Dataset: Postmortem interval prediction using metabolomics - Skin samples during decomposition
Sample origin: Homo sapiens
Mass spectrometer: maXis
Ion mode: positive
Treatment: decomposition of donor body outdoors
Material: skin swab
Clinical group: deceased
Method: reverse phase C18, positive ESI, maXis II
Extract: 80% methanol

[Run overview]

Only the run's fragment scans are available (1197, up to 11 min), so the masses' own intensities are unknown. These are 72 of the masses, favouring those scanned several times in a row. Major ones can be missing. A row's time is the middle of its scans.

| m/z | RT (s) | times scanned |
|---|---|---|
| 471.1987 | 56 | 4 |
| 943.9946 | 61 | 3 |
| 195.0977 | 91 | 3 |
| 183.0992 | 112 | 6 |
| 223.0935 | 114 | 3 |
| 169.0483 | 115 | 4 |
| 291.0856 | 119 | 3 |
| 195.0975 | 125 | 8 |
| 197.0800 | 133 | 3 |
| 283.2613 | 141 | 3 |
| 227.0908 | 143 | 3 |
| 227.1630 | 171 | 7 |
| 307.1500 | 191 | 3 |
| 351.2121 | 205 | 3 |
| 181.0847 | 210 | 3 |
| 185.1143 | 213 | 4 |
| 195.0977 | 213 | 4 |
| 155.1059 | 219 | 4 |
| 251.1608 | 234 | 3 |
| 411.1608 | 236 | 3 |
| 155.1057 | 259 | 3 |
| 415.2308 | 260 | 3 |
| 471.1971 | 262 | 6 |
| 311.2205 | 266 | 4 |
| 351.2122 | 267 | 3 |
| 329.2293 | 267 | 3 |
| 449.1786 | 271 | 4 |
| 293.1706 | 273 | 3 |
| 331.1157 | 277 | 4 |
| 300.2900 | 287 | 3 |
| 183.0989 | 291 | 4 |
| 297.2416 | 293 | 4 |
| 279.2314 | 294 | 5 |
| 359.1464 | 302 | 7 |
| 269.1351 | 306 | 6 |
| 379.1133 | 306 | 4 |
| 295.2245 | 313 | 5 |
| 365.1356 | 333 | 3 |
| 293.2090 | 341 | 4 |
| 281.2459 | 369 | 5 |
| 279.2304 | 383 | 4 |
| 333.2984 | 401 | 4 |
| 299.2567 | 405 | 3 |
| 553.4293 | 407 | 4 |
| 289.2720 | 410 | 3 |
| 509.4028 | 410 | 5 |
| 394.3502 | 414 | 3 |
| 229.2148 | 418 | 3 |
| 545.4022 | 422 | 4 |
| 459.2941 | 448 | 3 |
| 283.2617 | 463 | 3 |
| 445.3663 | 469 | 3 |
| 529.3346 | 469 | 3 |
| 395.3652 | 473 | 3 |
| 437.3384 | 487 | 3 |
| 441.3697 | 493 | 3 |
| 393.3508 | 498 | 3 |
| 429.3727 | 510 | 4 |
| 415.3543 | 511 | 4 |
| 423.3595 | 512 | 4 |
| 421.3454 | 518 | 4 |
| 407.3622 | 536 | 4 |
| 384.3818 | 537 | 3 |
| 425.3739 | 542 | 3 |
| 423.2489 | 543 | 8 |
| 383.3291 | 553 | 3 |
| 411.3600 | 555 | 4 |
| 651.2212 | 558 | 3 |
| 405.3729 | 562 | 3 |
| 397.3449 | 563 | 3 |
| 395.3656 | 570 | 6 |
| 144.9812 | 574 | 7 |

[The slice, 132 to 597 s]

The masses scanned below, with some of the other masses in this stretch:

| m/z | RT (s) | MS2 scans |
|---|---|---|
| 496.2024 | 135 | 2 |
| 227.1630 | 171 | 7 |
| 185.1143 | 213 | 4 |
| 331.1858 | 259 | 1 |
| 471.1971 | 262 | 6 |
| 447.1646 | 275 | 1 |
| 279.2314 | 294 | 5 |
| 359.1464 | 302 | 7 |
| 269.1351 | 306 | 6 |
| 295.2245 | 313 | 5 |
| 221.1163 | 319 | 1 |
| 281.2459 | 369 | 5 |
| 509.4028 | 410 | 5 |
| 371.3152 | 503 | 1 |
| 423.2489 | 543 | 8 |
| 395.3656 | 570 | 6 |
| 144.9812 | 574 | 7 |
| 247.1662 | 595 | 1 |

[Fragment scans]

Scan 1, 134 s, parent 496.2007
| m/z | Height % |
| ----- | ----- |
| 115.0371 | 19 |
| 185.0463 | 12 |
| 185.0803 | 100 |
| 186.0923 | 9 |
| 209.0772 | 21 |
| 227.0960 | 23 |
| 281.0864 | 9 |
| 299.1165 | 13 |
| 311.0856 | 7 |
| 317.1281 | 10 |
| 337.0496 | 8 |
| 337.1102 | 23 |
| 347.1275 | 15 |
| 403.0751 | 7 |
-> Assigned product ions: 337.1102 C13H21O10+, 281.0864 C10H17O9+, 186.0923 C12H12NO+, 185.0803 C9H13O4+, 185.0463 C8H9O5+. Ion formula C20H34NO13+; adduct and structure open. Estimated probability 0.97.

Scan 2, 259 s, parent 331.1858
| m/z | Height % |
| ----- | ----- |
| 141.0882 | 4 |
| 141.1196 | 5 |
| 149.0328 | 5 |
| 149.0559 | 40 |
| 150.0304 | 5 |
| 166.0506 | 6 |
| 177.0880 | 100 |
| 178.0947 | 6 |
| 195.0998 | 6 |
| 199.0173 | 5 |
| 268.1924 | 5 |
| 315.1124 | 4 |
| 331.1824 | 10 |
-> Fragment formulas: 177.0880 C9H14NaO2+, 149.0559 C7H10NaO2+, 141.0882 C6H14NaO2+. Ion formula C18H28NaO4+; adduct and structure open. Estimated probability 0.91.

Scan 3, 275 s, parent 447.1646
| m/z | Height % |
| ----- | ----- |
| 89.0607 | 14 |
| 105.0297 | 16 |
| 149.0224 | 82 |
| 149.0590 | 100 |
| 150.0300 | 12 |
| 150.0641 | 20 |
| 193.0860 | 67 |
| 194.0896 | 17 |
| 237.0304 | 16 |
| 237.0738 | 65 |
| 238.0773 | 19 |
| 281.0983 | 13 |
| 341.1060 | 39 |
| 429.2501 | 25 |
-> Assigned ions: 237.0738 C12H13O5+, 193.0860 C11H13O3+, 149.0590 C9H9O2+, 149.0224 C8H5O3+. Ion C23H27O9+, likely [M+H]+ of C23H26O9; structure open. Estimated probability 0.90. Class: Benzene and substituted derivatives.
Structure candidates for C23H26O9 [M+H]+, most likely first:
- O=C(OCCOCCOC(=O)c1ccccc1C(=O)OCCOCCO)c1ccccc1 (in silico), p=22%
- other, p=78%

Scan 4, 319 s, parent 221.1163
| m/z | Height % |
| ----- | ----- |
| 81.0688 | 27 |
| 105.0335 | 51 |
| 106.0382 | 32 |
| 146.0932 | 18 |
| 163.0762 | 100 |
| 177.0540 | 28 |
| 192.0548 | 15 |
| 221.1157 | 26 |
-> Assigned product ions: 163.0762 C10H11O2+, 105.0335 C7H5O+. Ion formula C13H17O3+; adduct and structure open. Estimated probability 0.99.

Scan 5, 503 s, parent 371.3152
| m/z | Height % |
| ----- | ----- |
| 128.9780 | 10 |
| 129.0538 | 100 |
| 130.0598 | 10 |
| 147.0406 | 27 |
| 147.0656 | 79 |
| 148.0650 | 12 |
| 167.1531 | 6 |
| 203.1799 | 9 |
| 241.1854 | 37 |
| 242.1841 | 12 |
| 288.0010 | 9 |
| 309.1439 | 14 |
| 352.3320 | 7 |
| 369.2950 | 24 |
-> Fragments: 147.0656 C6H11O4+, 129.0538 C6H9O3+. Ion formula C22H43O4+; adduct and structure open. Estimated probability 0.94.

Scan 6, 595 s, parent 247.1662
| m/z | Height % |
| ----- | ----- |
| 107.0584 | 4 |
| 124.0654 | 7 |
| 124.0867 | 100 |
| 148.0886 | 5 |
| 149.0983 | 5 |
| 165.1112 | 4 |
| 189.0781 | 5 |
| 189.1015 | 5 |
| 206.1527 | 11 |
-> Assigned ions: 148.0886 C8H10N3+, 124.0867 C6H10N3+. Ion formula C12H19N6+; adduct and structure open. Estimated probability 0.99.

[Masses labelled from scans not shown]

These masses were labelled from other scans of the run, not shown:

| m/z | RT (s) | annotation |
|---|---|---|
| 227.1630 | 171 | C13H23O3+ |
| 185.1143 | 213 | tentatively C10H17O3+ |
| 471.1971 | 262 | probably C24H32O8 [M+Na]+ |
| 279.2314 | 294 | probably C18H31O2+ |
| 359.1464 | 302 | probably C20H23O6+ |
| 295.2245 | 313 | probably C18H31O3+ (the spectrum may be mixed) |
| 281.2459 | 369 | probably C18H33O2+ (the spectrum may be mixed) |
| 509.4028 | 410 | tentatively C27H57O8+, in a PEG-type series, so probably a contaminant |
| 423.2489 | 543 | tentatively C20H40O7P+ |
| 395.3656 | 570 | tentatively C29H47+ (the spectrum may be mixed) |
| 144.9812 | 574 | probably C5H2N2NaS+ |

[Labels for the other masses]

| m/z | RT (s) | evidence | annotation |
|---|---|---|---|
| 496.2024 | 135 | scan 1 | C20H34NO13+ |
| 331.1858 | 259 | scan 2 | C18H28NaO4+ |
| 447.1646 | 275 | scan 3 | probably C23H26O9 [M+H]+ |
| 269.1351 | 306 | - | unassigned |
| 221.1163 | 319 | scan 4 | C13H17O3+ |
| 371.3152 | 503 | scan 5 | C22H43O4+ |
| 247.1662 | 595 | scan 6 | C12H19N6+ |